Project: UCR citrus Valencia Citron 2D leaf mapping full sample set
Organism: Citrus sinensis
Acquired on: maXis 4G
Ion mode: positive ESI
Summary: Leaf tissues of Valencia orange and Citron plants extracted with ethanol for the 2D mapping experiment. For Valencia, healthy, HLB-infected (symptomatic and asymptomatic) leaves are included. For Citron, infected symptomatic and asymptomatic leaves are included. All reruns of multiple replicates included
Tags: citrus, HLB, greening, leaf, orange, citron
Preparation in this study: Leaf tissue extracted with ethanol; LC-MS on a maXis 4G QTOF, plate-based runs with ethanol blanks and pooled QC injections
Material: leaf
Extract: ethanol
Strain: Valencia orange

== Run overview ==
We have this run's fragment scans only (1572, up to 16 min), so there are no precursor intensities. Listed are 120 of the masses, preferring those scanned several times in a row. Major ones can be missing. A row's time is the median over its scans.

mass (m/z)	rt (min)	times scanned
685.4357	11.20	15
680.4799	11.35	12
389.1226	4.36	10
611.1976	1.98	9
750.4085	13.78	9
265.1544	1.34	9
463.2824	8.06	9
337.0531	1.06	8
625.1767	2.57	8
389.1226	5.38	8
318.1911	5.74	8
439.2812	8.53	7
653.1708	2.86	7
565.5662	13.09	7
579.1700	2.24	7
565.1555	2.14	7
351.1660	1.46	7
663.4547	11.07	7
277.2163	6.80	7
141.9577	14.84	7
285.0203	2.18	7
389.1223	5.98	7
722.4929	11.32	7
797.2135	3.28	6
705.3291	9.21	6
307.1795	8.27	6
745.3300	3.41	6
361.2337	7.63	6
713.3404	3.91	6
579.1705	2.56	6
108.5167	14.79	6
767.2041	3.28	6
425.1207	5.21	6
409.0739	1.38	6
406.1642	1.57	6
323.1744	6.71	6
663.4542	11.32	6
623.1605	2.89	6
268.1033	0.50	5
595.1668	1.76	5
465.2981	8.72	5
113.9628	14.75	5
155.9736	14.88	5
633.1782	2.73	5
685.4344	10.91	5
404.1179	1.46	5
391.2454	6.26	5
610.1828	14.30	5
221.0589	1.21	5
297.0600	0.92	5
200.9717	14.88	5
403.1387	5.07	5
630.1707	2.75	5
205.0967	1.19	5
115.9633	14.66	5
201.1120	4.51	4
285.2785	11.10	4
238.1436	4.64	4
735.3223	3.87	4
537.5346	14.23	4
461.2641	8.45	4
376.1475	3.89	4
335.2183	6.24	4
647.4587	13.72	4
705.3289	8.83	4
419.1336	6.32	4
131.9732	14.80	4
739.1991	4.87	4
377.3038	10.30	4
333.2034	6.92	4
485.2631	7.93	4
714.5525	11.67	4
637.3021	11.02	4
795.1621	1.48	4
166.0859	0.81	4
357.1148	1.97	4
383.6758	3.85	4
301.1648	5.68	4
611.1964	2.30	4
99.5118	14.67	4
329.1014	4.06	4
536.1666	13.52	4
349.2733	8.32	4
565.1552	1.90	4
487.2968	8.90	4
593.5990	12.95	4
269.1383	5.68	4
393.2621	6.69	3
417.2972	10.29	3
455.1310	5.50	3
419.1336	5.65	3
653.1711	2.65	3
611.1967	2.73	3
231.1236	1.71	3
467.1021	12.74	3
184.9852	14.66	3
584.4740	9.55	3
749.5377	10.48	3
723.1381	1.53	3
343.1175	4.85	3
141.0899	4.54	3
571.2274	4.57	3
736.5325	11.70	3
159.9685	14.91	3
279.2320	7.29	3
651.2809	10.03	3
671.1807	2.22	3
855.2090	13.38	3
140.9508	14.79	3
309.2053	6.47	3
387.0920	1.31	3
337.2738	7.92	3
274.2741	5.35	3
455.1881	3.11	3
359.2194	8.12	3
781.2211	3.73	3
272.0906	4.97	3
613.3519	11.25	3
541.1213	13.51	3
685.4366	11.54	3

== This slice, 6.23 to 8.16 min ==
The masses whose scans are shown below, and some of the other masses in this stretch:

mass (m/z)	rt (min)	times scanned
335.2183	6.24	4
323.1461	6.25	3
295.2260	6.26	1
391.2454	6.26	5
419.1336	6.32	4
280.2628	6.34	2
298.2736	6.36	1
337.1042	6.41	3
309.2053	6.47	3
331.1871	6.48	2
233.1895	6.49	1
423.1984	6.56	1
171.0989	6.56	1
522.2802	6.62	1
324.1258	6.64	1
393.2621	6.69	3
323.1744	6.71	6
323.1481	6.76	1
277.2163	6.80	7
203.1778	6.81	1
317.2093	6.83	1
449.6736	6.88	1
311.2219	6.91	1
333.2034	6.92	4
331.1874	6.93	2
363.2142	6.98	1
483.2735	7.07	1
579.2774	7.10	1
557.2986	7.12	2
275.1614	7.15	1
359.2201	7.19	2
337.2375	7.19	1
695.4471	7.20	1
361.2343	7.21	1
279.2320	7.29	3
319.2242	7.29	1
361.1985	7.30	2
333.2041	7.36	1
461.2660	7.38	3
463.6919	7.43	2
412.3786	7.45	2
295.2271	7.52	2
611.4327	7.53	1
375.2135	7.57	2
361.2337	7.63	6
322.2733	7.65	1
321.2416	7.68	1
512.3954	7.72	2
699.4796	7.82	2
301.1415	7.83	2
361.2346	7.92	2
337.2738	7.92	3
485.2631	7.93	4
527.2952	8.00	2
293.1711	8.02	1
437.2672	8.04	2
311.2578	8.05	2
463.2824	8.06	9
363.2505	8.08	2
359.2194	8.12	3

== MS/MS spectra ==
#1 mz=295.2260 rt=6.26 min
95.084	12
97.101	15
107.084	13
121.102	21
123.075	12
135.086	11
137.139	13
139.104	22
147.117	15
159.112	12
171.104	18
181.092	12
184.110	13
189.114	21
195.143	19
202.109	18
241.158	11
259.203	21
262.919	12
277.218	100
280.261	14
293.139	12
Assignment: The ion is C18H31O3+. Some main peaks are unassigned, so the spectrum may be mixed.

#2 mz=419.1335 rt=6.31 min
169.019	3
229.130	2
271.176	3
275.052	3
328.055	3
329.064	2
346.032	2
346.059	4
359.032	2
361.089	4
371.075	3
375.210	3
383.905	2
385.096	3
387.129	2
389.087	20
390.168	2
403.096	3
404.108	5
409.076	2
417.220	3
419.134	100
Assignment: Likely formula C21H22O9 ([M+H]+, ion C21H23O9+).

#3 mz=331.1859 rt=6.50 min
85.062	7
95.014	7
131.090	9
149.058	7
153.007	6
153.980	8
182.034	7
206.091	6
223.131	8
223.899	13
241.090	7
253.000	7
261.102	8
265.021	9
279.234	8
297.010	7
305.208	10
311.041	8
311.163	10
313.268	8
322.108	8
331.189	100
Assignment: Ion formula probably C18H28NaO4+. This ion alone may not settle the call.

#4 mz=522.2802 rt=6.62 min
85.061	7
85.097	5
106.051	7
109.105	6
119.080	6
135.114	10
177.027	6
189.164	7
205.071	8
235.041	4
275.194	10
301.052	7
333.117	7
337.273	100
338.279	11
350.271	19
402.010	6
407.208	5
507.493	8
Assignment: Ion formula probably C24H45NO9P+.
Peaks: 337.273 C21H37O3+ | 205.071 C8H13O6+ | 189.164 C14H21+ | 106.051 C3H8NO3+

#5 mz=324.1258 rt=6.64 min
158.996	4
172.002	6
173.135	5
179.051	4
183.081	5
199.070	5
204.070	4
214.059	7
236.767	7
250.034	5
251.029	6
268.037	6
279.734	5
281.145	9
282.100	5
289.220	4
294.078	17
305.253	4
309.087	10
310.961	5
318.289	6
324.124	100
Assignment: Ion formula probably C19H18NO4+. A better scan would help confirm this.

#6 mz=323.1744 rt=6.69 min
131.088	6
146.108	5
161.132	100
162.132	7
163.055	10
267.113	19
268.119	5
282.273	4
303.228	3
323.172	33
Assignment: Likely formula C20H22N2O2 ([M+H]+, ion C20H23N2O2+).
Chance of each structure for C20H22N2O2 [M+H]+: 4-[2-(4-tert-butylphenyl)ethoxy]-1H-quinazolin-2-one, CC(C)(C)c1ccc(CCOc2nc(=O)[nH]c3ccccc23)cc1 (0.10) | CC(C)(C)c1ccc(CCOc2ncnc3cc(O)ccc23)cc1 (in silico) (0.05) | CC(C)(C)c1ccc(CCn2c(=O)[nH]c3ccccc3c2=O)cc1 (in silico) (0.03) | something else (0.82)
Peaks: 323.172 C20H23N2O2+ (precursor) | 267.113 C16H15N2O2+ (loss of C4H8) | 163.055 C13H7+ | 161.132 C12H17+

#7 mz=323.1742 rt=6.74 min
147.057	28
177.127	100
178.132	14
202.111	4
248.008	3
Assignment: Likely formula C20H22N2O2 ([M+H]+, ion C20H23N2O2+). A better scan would help confirm this.
Chance of each structure for C20H22N2O2 [M+H]+: CC(C)(C)c1ccc(CCOc2ncnc3ccccc23)c(O)c1 (in silico) (0.10) | CC(C)(CO)c1ccc(CCOc2ncnc3ccccc23)cc1 (in silico) (0.03) | 4-[2-(4-butoxyphenyl)ethoxy]quinazoline, CCCCOc1ccc(CCOc2ncnc3ccccc23)cc1 (0.03) | something else (0.84)
Peaks: 177.127 C12H17O+

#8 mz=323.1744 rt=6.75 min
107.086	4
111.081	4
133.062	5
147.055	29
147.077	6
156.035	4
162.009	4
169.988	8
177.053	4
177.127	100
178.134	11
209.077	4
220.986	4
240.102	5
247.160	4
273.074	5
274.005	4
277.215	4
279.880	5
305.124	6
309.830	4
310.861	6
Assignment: Likely formula C20H22N2O2 ([M+H]+, ion C20H23N2O2+).
Chance of each structure for C20H22N2O2 [M+H]+: CC(C)(C)c1ccc(CCOc2ncnc3ccccc23)c(O)c1 (in silico) (0.11) | CC(C)(CO)c1ccc(CCOc2ncnc3ccccc23)cc1 (in silico) (0.04) | 4-[2-(4-butoxyphenyl)ethoxy]quinazoline, CCCCOc1ccc(CCOc2ncnc3ccccc23)cc1 (0.03) | something else (0.82)
Peaks: 240.102 C15H14NO2+ (loss of C5H9N) | 177.127 C12H17O+ | 147.055 C8H7N2O+ | 107.086 C8H11+

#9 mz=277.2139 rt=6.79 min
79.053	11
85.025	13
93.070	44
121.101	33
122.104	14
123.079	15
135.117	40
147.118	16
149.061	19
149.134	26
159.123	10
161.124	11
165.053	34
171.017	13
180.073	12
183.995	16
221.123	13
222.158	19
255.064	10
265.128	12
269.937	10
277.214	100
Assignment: Ion formula probably C18H29O2+. A better scan would help confirm this.

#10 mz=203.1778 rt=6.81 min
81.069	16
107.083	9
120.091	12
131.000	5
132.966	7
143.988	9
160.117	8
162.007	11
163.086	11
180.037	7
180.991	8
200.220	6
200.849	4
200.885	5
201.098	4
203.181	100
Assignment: Ion formula probably C15H23+. A better scan would help confirm this.

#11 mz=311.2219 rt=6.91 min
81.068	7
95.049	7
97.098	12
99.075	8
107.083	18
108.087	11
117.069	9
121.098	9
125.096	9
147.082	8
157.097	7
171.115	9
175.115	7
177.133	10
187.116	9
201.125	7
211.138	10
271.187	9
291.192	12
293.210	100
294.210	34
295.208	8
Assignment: Likely formula C18H30O4 ([M+H]+, ion C18H31O4+). Some main peaks are unassigned, so the spectrum may be mixed.

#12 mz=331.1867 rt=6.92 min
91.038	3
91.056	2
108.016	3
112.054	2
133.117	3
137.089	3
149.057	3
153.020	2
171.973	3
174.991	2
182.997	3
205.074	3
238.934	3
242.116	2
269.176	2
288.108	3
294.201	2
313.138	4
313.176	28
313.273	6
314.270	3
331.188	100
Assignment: Ion formula probably C18H28NaO4+. This ion alone may not settle the call.
Peaks: 331.188 C18H28NaO4+ (precursor) | 313.176 C18H26NaO3+ (loss of H2O) | 269.176 C15H25O4+ (loss of C3H3Na) | 149.057 C7H10NaO2+ | 91.038 C3H7O3+

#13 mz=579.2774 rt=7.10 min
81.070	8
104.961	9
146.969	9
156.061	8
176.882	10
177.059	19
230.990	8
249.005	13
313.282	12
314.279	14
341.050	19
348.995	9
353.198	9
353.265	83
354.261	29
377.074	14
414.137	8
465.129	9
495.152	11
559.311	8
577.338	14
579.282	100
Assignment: Ion formula probably C25H48NaO11S+. This ion alone may not settle the call.
Peaks: 579.282 C25H48NaO11S+ (precursor) | 353.198 C16H33O6S+ | 177.059 C7H13O3S+ | 104.961 H2NaO3S+ | 81.070 C6H9+

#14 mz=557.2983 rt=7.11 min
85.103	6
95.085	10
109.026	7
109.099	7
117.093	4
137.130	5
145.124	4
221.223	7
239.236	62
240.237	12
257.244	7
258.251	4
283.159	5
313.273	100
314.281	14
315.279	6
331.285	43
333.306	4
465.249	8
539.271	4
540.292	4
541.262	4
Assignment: A weak lead: SQMG 16:0, C25H48O11S, [M+H]+.
Peaks: 541.262 C24H45O11S+ (loss of CH4) | 465.249 C22H41O8S+ (loss of C3H8O3) | 331.285 C19H39O4+ | 313.273 C19H37O3+ | 283.159 C12H27O5S+ | 239.236 C16H31O+ | 95.085 C7H11+

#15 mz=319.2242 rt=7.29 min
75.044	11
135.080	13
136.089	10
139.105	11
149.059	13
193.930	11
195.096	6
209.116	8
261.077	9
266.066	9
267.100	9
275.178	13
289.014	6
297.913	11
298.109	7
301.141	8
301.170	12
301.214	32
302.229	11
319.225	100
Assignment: Neutral losses: H2O to 301.214. Low-mass fragments fit 75.044 C3H7O2+. Formula candidates: C20H31O3+ 0.45.

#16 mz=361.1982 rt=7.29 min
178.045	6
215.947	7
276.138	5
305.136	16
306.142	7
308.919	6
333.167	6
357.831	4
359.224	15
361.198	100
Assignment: Ion formula probably C19H30NaO5+.

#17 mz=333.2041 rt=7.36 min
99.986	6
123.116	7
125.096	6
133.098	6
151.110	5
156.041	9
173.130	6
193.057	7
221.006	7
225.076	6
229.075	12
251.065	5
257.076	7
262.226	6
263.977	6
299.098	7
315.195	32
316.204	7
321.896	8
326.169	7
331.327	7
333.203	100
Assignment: Ion formula probably C20H29O4+. The call may need more than this one scan.

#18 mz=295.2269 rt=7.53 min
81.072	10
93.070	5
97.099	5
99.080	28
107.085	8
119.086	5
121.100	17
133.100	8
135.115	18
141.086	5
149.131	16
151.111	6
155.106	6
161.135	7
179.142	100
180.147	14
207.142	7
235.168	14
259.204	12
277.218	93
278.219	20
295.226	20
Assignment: A weak lead: FA 18:3;O, C18H30O3, [M+H]+.
Peaks: 295.226 C18H31O3+ (precursor) | 277.218 C18H29O2+ (loss of H2O) | 259.204 C18H27O+ (loss of 2 H2O) | 235.168 C15H23O2+ (loss of C3H8O) | 179.142 C12H19O+ | 155.106 C9H15O2+ | 151.111 C10H15O+ | 149.131 C11H17+ | 135.115 C10H15+ | 133.100 C10H13+ | 121.100 C9H13+ | 119.086 C9H11+ | 107.085 C8H11+ | 99.080 C6H11O+ | 93.070 C7H9+

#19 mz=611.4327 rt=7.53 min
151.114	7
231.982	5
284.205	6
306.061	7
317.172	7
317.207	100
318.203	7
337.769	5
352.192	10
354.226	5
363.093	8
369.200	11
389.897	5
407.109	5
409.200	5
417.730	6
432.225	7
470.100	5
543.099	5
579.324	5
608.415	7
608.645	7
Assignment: Elutes with scan 18, and together they fit one molecule, C18H30O3, as [M+H]+ there and [2M+Na]+ here. That would make the ion C36H60NaO6+.
Peaks: 369.200 C21H30NaO4+ | 317.207 C18H30NaO3+

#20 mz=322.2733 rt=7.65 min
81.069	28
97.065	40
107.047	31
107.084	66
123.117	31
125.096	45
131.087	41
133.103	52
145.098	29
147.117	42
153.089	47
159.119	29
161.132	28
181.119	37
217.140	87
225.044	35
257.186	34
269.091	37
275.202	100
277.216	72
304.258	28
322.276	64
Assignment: The ion is C20H36NO2+. Some main peaks are unassigned, so the spectrum may be mixed.

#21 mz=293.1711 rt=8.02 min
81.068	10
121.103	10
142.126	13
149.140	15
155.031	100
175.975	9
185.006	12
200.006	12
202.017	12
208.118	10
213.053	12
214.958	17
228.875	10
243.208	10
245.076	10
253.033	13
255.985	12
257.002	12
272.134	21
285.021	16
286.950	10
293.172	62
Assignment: Ion formula probably C15H26NaO4+. A better scan would help confirm this. Some main peaks are unassigned, so the spectrum may be mixed.

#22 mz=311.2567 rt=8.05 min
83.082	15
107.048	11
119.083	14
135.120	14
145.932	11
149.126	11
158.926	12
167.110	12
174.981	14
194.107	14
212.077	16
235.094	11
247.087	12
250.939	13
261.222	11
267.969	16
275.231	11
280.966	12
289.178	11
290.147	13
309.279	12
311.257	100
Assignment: Ion formula probably C19H35O3+. A better scan would help confirm this. Some main peaks are unassigned, so the spectrum may be mixed.

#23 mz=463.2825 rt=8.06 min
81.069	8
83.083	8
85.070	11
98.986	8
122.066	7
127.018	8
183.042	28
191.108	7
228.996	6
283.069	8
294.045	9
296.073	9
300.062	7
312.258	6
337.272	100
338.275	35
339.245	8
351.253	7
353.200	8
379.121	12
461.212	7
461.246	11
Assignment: Likely CCCCCC=CCC=CCCCCCCCC(=O)OCC(O)COP(=O)(O)OCC or a close isomer (C23H43O7P, [M+H]+).
Peaks: 351.253 C21H35O4+ | 337.272 C21H37O3+ | 81.069 C6H9+

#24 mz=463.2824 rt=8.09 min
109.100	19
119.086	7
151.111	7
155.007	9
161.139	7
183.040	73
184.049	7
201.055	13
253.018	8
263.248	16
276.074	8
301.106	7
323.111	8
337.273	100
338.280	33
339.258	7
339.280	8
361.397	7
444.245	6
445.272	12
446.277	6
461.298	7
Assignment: Likely CCCCCC=CCC=CCCCCCCCC(=O)OCC(O)COP(=O)(O)OCC or a close isomer (C23H43O7P, [M+H]+).
Peaks: 445.272 C23H42O6P+ (loss of H2O) | 337.273 C21H37O3+ | 201.055 C12H9O3+ | 183.040 C5H12O5P+ | 151.111 C10H15O+ | 119.086 C9H11+ | 109.100 C8H13+

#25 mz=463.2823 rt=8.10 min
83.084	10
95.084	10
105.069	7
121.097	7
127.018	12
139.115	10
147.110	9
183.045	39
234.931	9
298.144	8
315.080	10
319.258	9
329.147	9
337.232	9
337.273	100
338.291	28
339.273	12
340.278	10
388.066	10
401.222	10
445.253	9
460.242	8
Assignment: Ion formula probably C23H44O7P+.
Chance of each structure for C23H43O7P [M+H]+: CCCCCC=CCC=CCCCCCCCC(=O)OCC(O)COP(=O)(O)OCC (0.38) | something else (0.62)
Peaks: 337.273 C21H37O3+ | 105.069 C8H9+ | 95.084 C7H11+ | 83.084 C6H11+

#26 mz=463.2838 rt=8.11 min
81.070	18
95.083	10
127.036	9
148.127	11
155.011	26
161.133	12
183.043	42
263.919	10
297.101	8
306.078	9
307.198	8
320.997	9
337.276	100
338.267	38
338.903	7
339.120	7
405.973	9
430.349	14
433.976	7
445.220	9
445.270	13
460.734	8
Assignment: Tentatively CCCCCC=CCC=CCCCCCCCC(=O)OCC(O)COP(=O)(O)OCC or a related isomer (C23H43O7P, [M+H]+).
Peaks: 445.270 C23H42O6P+ (loss of H2O) | 337.276 C21H37O3+ | 183.043 C12H7O2+ | 161.133 C12H17+ | 81.070 C6H9+

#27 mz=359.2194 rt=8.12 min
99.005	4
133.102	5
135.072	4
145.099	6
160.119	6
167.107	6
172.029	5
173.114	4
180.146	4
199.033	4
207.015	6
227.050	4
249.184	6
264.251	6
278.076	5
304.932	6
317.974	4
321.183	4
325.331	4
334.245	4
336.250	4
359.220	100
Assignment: Ion formula probably C20H32NaO4+.

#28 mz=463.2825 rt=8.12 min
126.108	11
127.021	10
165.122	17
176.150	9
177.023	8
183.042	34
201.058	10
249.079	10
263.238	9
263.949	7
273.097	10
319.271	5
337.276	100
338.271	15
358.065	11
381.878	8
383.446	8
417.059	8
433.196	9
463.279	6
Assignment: Ion formula probably C23H44O7P+.

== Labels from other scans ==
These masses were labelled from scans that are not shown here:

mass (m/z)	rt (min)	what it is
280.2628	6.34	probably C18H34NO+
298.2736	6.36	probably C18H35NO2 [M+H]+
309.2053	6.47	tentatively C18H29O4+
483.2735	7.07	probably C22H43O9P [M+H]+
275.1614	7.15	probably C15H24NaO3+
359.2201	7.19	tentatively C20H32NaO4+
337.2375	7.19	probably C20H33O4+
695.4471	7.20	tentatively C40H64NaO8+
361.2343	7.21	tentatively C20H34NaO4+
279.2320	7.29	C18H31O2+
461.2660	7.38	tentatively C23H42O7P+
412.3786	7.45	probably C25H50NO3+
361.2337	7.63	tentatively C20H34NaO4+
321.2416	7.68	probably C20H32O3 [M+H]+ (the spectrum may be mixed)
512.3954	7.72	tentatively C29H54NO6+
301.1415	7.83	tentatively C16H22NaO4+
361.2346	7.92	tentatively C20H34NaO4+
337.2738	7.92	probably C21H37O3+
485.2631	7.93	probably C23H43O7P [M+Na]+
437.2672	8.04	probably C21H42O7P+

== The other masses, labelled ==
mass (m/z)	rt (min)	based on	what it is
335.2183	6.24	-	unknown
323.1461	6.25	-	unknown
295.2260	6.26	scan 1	probably C18H31O3+ (the spectrum may be mixed)
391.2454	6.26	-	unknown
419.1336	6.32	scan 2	probably C21H22O9 [M+H]+
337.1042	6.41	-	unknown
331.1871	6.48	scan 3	tentatively C18H28NaO4+
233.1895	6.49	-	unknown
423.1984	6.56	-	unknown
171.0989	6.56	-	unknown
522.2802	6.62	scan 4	tentatively C24H45NO9P+
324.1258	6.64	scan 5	tentatively C19H18NO4+
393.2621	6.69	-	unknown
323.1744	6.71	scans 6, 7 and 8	probably C20H22N2O2 [M+H]+
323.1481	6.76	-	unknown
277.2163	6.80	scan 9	tentatively C18H29O2+
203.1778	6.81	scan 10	tentatively C15H23+
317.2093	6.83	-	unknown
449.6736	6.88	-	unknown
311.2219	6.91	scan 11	probably C18H30O4 [M+H]+ (the spectrum may be mixed)
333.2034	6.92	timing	probably [M+Na]+ of the molecule that gives 311.2219 (C18H30O4)
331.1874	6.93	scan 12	tentatively C18H28NaO4+
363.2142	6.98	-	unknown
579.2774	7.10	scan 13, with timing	probably [M+Na]+ of the molecule that gives 557.2986 (tentatively SQMG 16:0)
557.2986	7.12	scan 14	tentatively SQMG 16:0, C25H48O11S [M+H]+
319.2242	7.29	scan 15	unknown
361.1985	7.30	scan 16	tentatively C19H30NaO5+
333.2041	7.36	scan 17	tentatively C20H29O4+
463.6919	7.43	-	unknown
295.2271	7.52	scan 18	tentatively FA 18:3;O, C18H30O3 [M+H]+
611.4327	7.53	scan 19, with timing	probably [2M+Na]+ of the molecule that gives 295.2271 (tentatively FA 18:3;O)
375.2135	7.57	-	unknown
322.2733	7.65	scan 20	probably C20H36NO2+ (the spectrum may be mixed)
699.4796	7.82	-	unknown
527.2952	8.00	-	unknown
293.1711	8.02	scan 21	tentatively C15H26NaO4+ (the spectrum may be mixed)
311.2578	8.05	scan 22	tentatively C19H35O3+ (the spectrum may be mixed)
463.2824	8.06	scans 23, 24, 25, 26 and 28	likely CCCCCC=CCC=CCCCCCCCC(=O)OCC(O)COP(=O)(O)OCC or an isomer, C23H43O7P [M+H]+
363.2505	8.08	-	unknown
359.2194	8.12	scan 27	tentatively C20H32NaO4+

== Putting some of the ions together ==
- At 6.91 min, 2 masses probably come from one molecule, C18H30O4: 311.2219 [M+H]+ and 333.2034 [M+Na]+.
- At 7.12 min, 2 masses probably come from one molecule, tentatively SQMG 16:0 (C25H48O11S): 557.2986 [M+H]+ and 579.2774 [M+Na]+.
- At 7.52 min, 2 masses probably come from one molecule, tentatively FA 18:3;O (C18H30O3): 295.2271 [M+H]+ and 611.4327 [2M+Na]+.